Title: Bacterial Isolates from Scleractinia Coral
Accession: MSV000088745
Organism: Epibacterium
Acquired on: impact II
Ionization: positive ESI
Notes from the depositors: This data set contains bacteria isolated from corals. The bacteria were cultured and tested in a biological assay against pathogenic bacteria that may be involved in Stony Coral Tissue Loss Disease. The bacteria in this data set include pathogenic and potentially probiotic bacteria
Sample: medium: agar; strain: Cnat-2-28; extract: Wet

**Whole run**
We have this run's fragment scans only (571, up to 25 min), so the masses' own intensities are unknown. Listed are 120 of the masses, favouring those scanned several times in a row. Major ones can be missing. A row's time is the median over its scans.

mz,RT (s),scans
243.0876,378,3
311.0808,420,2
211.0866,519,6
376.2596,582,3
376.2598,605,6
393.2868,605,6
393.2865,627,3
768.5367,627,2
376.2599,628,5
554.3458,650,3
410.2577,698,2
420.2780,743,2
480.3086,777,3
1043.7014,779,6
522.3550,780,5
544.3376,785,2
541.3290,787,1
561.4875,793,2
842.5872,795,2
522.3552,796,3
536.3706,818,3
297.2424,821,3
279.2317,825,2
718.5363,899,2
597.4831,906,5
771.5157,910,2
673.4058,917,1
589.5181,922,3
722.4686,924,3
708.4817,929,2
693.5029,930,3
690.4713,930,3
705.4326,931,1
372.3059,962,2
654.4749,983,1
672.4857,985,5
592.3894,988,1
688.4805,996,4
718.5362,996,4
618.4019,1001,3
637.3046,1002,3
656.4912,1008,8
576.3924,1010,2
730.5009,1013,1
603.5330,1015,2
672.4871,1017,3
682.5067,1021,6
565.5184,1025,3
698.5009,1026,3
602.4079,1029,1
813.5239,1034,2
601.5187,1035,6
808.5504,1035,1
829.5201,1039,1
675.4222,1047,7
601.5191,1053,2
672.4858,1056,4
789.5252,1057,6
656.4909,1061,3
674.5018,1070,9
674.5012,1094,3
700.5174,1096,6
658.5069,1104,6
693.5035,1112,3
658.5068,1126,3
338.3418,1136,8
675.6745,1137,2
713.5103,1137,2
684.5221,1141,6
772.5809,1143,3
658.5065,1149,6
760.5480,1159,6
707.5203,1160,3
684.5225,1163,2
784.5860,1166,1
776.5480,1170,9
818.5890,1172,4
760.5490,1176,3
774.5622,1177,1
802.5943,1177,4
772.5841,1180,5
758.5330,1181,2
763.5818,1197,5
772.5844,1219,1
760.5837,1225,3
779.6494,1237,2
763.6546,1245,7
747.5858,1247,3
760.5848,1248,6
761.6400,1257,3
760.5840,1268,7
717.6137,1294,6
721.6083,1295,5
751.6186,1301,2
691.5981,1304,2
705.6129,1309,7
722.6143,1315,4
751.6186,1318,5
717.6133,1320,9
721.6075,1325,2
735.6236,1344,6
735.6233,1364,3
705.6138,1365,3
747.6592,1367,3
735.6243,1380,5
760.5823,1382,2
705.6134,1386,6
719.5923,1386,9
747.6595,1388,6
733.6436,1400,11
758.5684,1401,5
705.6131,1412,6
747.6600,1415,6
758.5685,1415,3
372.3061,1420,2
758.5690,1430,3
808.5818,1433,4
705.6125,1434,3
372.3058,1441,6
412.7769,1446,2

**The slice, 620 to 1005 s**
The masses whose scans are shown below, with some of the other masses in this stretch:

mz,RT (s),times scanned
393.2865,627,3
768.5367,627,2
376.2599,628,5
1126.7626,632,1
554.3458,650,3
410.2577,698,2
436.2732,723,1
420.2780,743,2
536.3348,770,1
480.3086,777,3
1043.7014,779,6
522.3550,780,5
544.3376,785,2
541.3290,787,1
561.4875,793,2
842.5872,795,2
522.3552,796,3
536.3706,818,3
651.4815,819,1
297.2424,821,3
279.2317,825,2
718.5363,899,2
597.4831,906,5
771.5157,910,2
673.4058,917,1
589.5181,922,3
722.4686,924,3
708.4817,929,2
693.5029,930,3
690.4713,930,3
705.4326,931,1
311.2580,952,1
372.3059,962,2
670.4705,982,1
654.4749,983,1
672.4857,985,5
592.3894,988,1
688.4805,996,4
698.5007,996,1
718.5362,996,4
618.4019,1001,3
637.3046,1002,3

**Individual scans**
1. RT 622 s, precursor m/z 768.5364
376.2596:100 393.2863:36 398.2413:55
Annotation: [2M+NH4]+ of C21H33N3O3; best candidate, uncertain: CC(C)(C)C(=O)Nc1cc(NC(=O)C(C)(C)C)cc(NC(=O)C(C)(C)C)c1. (p = 0.53). Likely class: Benzene and substituted derivatives. Another ion of the same compound would help confirm this.
Peak formulas, by exact mass:
- 376.2596: C21H34N3O3+
- 393.2863: C21H37N4O3+

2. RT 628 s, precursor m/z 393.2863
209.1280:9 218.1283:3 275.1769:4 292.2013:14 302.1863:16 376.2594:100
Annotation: Comes out with scan 1, and the two masses fit one molecule, C21H33N3O3, as [2M+NH4]+ there and [M+NH4]+ here. [M+NH4]+ of C21H33N3O3; best candidate, uncertain: CC(C)(C)C(=O)Nc1cc(NC(=O)C(C)(C)C)cc(NC(=O)C(C)(C)C)c1. (p = 0.65). Likely class: Benzene and substituted derivatives.
Structure candidates for C21H33N3O3 [M+NH4]+, most likely first:
- CC(C)(C)C(=O)Nc1cc(NC(=O)C(C)(C)C)cc(NC(=O)C(C)(C)C)c1, p=0.65
- N-[3,5-bis(2-methylbutanoylamino)phenyl]-2-methylbutanamide, CCC(C)C(=O)Nc1cc(NC(=O)C(C)CC)cc(NC(=O)C(C)CC)c1, p=0.05
- not listed, p=0.30
Peak formulas, by exact mass:
- 209.1280: C11H17N2O2+
- 275.1769: C16H23N2O2+
- 292.2013: C16H26N3O2+
- 376.2594: C21H34N3O3+

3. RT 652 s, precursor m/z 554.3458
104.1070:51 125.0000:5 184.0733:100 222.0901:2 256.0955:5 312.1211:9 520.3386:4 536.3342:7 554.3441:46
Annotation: Likely formula C26H52NO9P ([M+H]+, ion C26H53NO9P+). (p = 0.96). Likely class: Glycerophospholipids.
Structure candidates for C26H52NO9P [M+H]+, most likely first:
- CC(=O)OC(COCCCCCCCCCCCCCCCC(=O)O)COP(=O)([O-])OCC[N+](C)(C)C, p=0.09
- not listed, p=0.91
Peak formulas, by exact mass:
- 104.1070: C5H14NO+
- 125.0000: C2H6O4P+
- 184.0733: C5H15NO4P+
- 312.1211: C11H23NO7P+
- 536.3342: C26H51NO8P+
- 554.3441: C26H53NO9P+ precursor

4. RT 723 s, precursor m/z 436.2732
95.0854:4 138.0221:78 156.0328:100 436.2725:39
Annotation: Best ion formula, uncertain: C21H42NO6S+. (p = 0.60).
Peak formulas, by exact mass:
- 138.0221: C3H8NO3S+
- 156.0328: C3H10NO4S+
- 436.2725: C21H42NO6S+ precursor

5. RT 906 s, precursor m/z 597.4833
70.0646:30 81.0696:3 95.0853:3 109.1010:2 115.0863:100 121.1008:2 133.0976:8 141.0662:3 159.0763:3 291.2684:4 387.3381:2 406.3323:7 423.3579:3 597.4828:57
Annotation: Best ion formula, uncertain: C34H65N2O6+. (p = 0.70). Likely class: Carboxylic acids and derivatives.
Peak formulas, by exact mass:
- 70.0646: C4H8N+
- 115.0863: C5H11N2O+
- 133.0976: C5H13N2O2+
- 406.3323: C25H44NO3+
- 597.4828: C34H65N2O6+ precursor

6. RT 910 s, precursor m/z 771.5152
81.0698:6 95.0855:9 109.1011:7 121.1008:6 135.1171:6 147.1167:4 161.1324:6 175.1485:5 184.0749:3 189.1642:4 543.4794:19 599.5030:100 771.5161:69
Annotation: Best ion formula, uncertain: C42H76O10P+.
Peak formulas, by exact mass:
- 81.0698: C6H9+
- 95.0855: C7H11+
- 109.1011: C8H13+
- 121.1008: C9H13+
- 135.1171: C10H15+
- 147.1167: C11H15+
- 161.1324: C12H17+
- 175.1485: C13H19+
- 543.4794: C36H63O3+
- 599.5030: C39H67O4+
- 771.5161: C42H76O10P+ precursor

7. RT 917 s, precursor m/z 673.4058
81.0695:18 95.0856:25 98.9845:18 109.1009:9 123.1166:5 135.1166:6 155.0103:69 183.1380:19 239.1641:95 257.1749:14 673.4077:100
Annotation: Fragments with one fitting formula: 135.1166 C10H15+, 123.1166 C9H15+, 109.1009 C8H13+, 95.0856 C7H11+, 81.0695 C6H9+. Ranked ion formulas (unconfirmed): C35H62O10P+ 0.17. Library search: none.

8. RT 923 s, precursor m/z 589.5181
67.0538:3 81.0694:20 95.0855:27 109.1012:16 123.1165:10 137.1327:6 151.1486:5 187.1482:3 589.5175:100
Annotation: Ranked ion formulas (unconfirmed): C38H69O4+ 0.82. The first would be C38H68O4 as [M+H]+. If C38H69O4+: assigned product ions: 187.1482 C14H19+, 151.1486 C11H19+, 137.1327 C10H17+, 123.1165 C9H15+, 109.1012 C8H13+, 95.0855 C7H11+, 81.0694 C6H9+, 67.0538 C5H7+. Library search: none.

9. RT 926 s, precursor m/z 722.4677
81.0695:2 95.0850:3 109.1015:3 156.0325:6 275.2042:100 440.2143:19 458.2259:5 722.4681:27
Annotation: Ranked ion formulas (unconfirmed): C40H70NO6P2+ 0.09. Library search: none.

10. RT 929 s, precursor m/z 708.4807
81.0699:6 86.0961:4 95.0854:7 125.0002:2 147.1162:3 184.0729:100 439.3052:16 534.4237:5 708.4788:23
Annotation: Likely formula C36H70NO10P ([M+H]+, ion C36H71NO10P+). (p = 0.76). Likely class: Glycerophospholipids.
Peak formulas, by exact mass:
- 81.0699: C6H9+
- 86.0961: C5H12N+
- 95.0854: C7H11+
- 184.0729: C5H15NO4P+
- 439.3052: C25H43O6+
- 708.4788: C36H71NO10P+ precursor

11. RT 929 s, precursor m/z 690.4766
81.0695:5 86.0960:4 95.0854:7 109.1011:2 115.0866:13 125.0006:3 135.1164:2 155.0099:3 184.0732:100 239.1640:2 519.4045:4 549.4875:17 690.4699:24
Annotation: Fragments with one fitting formula: 115.0866 C5H11N2O+, 95.0854 C7H11+. Formula: undetermined. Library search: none.

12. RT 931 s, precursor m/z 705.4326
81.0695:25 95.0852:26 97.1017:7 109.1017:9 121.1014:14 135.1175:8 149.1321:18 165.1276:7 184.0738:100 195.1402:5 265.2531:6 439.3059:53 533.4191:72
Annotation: Fragments with one fitting formula: 149.1321 C11H17+, 135.1175 C10H15+, 121.1014 C9H13+, 109.1017 C8H13+, 97.1017 C7H13+, 95.0852 C7H11+. Ranked ion formulas (unconfirmed): C43H61O8+ 0.12. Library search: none.

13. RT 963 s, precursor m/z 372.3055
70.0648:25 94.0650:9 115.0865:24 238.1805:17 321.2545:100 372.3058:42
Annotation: Fragments with one fitting formula: 115.0865 C5H11N2O+, 94.0650 C6H8N+, 70.0648 C4H8N+. Often a marker: 70.0648 (proline immonium); isomers are possible. Formula: undetermined. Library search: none.

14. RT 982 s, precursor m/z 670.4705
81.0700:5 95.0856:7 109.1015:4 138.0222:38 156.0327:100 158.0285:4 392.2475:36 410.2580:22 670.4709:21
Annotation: Fragments with one fitting formula: 95.0856 C7H11+, 81.0700 C6H9+. Ranked ion formulas (unconfirmed): C37H68NO7S+ 0.37. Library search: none.

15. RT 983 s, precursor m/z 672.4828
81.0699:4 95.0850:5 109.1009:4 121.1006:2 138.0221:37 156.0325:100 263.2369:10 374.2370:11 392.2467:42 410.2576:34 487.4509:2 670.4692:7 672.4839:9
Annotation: Ranked ion formulas (unconfirmed): C37H70NO7S+ 0.17. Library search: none.

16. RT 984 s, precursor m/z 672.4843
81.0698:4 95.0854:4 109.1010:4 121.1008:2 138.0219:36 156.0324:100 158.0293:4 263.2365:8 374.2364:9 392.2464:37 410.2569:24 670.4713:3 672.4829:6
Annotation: Ranked ion formulas (unconfirmed): C37H70NO7S+ 0.30. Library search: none.

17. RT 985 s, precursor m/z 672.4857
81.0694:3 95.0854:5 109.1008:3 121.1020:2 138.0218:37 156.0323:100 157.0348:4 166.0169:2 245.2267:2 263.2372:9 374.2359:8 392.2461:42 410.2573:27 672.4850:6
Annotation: Fragments with one fitting formula: 95.0854 C7H11+. Ranked ion formulas (unconfirmed): C37H70NO7S+ 0.39. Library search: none.

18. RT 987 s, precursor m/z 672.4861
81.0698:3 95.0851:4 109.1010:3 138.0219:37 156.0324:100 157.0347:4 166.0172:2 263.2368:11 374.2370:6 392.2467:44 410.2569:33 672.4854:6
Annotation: Ranked ion formulas (unconfirmed): C37H70NO7S+ 0.39. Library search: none.

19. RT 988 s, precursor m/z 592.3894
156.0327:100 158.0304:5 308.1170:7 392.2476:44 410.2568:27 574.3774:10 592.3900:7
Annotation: Formula: undetermined. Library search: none.

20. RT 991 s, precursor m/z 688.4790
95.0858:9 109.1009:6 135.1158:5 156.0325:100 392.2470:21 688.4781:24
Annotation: Fragments with one fitting formula: 109.1009 C8H13+, 95.0858 C7H11+. Formula: undetermined. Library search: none.

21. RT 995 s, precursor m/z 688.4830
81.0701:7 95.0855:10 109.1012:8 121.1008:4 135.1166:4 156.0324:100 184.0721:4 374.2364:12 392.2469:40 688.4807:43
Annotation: Fragments with one fitting formula: 109.1012 C8H13+, 95.0855 C7H11+, 81.0701 C6H9+. Formula: undetermined. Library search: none.

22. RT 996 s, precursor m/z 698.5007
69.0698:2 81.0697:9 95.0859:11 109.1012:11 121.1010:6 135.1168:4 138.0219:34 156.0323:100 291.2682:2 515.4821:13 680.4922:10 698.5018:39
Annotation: Fragments with one fitting formula: 121.1010 C9H13+, 109.1012 C8H13+, 95.0859 C7H11+, 81.0697 C6H9+. Ranked ion formulas (unconfirmed): C39H72NO7S+ 0.16. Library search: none.

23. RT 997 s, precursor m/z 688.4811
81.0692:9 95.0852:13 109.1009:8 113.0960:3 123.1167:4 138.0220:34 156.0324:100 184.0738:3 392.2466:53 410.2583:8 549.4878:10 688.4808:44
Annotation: Fragments with one fitting formula: 109.1009 C8H13+, 95.0852 C7H11+. Formula: undetermined. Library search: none.

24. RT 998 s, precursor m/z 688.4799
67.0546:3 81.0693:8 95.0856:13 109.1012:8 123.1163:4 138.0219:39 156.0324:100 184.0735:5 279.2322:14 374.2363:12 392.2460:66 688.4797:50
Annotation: Fragments with one fitting formula: 109.1012 C8H13+, 95.0856 C7H11+. Formula: undetermined. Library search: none.

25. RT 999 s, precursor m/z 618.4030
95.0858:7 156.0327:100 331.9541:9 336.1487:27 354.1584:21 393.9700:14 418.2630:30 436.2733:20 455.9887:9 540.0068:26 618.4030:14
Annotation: Ranked ion formulas (unconfirmed): C32H60NO8S+ 0.74. If C32H60NO8S+: assigned product ions: 436.2733 C21H42NO6S+, 418.2630 C21H40NO5S+, 354.1584 C14H28NO7S+, 336.1487 C14H26NO6S+, 156.0327 C3H10NO4S+, 95.0858 C7H11+. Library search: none.

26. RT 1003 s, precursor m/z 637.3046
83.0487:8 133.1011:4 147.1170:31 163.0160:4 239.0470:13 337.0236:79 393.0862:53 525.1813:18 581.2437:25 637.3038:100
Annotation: [M+H]+ of C33H50O8P2; best candidate, uncertain: CC(C)(C)c1ccc(OP2(=O)OCC3(CO2)COP(=O)(Oc2ccc(C(C)(C)C)cc2C(C)(C)C)OC3)c(C(C)(C)C)c1. (p = 0.63).
Structure candidates for C33H50O8P2 [M+H]+, most likely first:
- CC(C)(C)c1ccc(OP2(=O)OCC3(CO2)COP(=O)(Oc2ccc(C(C)(C)C)cc2C(C)(C)C)OC3)c(C(C)(C)C)c1, p=0.63
- not listed, p=0.37
Peak formulas, by exact mass:
- 83.0487: C5H7O+
- 133.1011: C10H13+
- 147.1170: C11H15+
- 163.0160: C5H8O4P+
- 239.0470: C11H12O4P+
- 393.0862: C15H23O8P2+
- 525.1813: C25H35O8P2+
- 581.2437: C29H43O8P2+
- 637.3038: C33H51O8P2+ precursor

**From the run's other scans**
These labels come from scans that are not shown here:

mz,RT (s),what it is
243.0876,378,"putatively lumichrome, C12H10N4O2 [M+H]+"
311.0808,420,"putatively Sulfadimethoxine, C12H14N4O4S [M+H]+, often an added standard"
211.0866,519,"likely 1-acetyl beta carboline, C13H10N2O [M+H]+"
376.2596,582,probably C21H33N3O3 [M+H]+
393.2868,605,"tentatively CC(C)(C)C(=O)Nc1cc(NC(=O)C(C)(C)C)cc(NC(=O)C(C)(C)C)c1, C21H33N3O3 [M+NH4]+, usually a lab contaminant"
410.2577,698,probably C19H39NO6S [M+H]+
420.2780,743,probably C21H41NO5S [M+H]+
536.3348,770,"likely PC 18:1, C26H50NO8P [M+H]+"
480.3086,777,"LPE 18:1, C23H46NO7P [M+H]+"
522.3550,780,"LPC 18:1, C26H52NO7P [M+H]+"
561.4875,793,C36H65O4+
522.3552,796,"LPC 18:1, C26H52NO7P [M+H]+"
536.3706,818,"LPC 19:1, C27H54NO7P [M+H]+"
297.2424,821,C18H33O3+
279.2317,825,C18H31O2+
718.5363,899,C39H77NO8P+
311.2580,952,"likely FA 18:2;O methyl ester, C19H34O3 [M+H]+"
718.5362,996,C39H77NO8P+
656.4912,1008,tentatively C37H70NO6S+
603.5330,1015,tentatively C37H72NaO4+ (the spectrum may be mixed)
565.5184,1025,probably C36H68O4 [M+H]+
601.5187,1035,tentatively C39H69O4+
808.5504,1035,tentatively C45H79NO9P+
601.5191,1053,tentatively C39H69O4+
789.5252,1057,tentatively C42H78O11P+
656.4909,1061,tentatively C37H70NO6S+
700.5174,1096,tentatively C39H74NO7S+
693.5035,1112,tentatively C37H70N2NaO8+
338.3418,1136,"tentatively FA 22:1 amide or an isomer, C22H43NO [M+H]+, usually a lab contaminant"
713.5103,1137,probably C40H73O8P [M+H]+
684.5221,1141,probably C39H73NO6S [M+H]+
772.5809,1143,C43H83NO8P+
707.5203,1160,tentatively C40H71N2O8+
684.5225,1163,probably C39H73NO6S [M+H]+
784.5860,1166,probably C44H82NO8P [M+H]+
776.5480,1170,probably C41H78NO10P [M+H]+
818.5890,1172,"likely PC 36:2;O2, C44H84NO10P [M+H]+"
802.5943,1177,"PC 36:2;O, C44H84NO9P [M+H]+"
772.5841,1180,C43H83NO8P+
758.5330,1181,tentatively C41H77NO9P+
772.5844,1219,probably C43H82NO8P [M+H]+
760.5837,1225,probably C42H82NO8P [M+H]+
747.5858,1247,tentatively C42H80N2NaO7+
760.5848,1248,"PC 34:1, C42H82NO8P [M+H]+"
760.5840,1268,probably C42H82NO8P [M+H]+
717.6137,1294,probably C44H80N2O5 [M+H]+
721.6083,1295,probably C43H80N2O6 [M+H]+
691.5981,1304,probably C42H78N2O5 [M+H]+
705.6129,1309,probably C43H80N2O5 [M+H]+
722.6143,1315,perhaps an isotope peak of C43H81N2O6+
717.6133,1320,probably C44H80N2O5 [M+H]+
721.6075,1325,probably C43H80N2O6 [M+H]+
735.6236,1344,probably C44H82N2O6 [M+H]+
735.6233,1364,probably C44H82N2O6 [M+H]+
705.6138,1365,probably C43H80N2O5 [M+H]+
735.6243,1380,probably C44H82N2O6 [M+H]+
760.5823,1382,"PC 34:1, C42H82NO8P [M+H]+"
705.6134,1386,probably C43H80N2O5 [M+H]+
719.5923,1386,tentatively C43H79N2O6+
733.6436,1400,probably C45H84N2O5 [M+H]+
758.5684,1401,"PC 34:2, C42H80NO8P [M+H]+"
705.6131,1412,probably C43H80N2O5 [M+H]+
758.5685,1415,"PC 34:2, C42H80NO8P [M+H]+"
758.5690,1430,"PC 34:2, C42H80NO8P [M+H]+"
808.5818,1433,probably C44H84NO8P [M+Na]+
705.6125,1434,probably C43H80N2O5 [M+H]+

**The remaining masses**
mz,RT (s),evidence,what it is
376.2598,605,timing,"probably [M+H]+ of the molecule that gives 393.2868 (C21H33N3O3), usually a lab contaminant"
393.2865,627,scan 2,"tentatively CC(C)(C)C(=O)Nc1cc(NC(=O)C(C)(C)C)cc(NC(=O)C(C)(C)C)c1, C21H33N3O3 [M+NH4]+, usually a lab contaminant"
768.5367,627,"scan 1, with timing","probably [2M+NH4]+ of the molecule that gives 393.2865 (C21H33N3O3), usually a lab contaminant"
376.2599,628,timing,"probably [M+H]+ of the molecule that gives 393.2865 (C21H33N3O3), usually a lab contaminant"
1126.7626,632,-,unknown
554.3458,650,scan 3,probably C26H52NO9P [M+H]+
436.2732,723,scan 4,tentatively C21H42NO6S+
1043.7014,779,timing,probably [2M+H]+ of the molecule that gives 522.3550 (LPC 18:1)
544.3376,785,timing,probably [M+Na]+ of the molecule that gives 522.3550 (LPC 18:1)
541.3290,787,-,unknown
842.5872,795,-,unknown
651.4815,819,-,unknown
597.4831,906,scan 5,tentatively C34H65N2O6+
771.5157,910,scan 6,tentatively C42H76O10P+
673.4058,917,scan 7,unknown
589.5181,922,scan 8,unknown
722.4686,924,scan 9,unknown
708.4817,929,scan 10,probably C36H70NO10P [M+H]+
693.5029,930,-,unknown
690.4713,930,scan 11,unknown
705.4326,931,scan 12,unknown
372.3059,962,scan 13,unknown
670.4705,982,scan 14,unknown
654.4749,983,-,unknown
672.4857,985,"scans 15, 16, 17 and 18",unknown
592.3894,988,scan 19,unknown
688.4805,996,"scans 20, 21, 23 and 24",unknown
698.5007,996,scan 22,unknown
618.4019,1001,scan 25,unknown
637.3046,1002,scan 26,"tentatively CC(C)(C)c1ccc(OP2(=O)OCC3(CO2)COP(=O)(Oc2ccc(C(C)(C)C)cc2C(C)(C)C)OC3)c(C(C)(C)C)c1, C33H50O8P2 [M+H]+, usually a lab contaminant"
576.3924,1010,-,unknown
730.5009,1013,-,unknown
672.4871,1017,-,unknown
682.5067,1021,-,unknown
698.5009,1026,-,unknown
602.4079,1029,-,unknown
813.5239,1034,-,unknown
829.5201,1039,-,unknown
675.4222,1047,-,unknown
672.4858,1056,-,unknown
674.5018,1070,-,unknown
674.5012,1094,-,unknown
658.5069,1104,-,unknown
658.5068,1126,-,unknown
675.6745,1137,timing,"probably [2M+H]+ of the molecule that gives 338.3418 (tentatively FA 22:1 amide or an isomer), usually a lab contaminant"
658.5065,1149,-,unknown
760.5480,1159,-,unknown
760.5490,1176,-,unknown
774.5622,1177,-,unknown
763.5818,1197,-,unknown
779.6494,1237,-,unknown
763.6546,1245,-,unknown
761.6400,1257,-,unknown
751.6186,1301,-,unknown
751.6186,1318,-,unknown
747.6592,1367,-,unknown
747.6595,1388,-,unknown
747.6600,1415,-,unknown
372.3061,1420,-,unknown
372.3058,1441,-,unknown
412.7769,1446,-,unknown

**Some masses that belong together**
- At 605 s, 2 masses probably come from one molecule, tentatively CC(C)(C)C(=O)Nc1cc(NC(=O)C(C)(C)C)cc(NC(=O)C(C)(C)C)c1 (C21H33N3O3), usually a lab contaminant: 393.2868 [M+NH4]+ and 376.2598 [M+H]+.
- At 627 s, 3 masses probably come from one molecule, tentatively CC(C)(C)C(=O)Nc1cc(NC(=O)C(C)(C)C)cc(NC(=O)C(C)(C)C)c1 (C21H33N3O3), usually a lab contaminant: 393.2865 [M+NH4]+, 376.2599 [M+H]+ and 768.5367 [2M+NH4]+.
- At 780 s, 3 masses probably come from one molecule, LPC 18:1 (C26H52NO7P): 522.3550 [M+H]+, 544.3376 [M+Na]+ and 1043.7014 [2M+H]+.
- At 1136 s, 2 masses probably come from one molecule, tentatively FA 22:1 amide or an isomer (C22H43NO), usually a lab contaminant: 338.3418 [M+H]+ and 675.6745 [2M+H]+.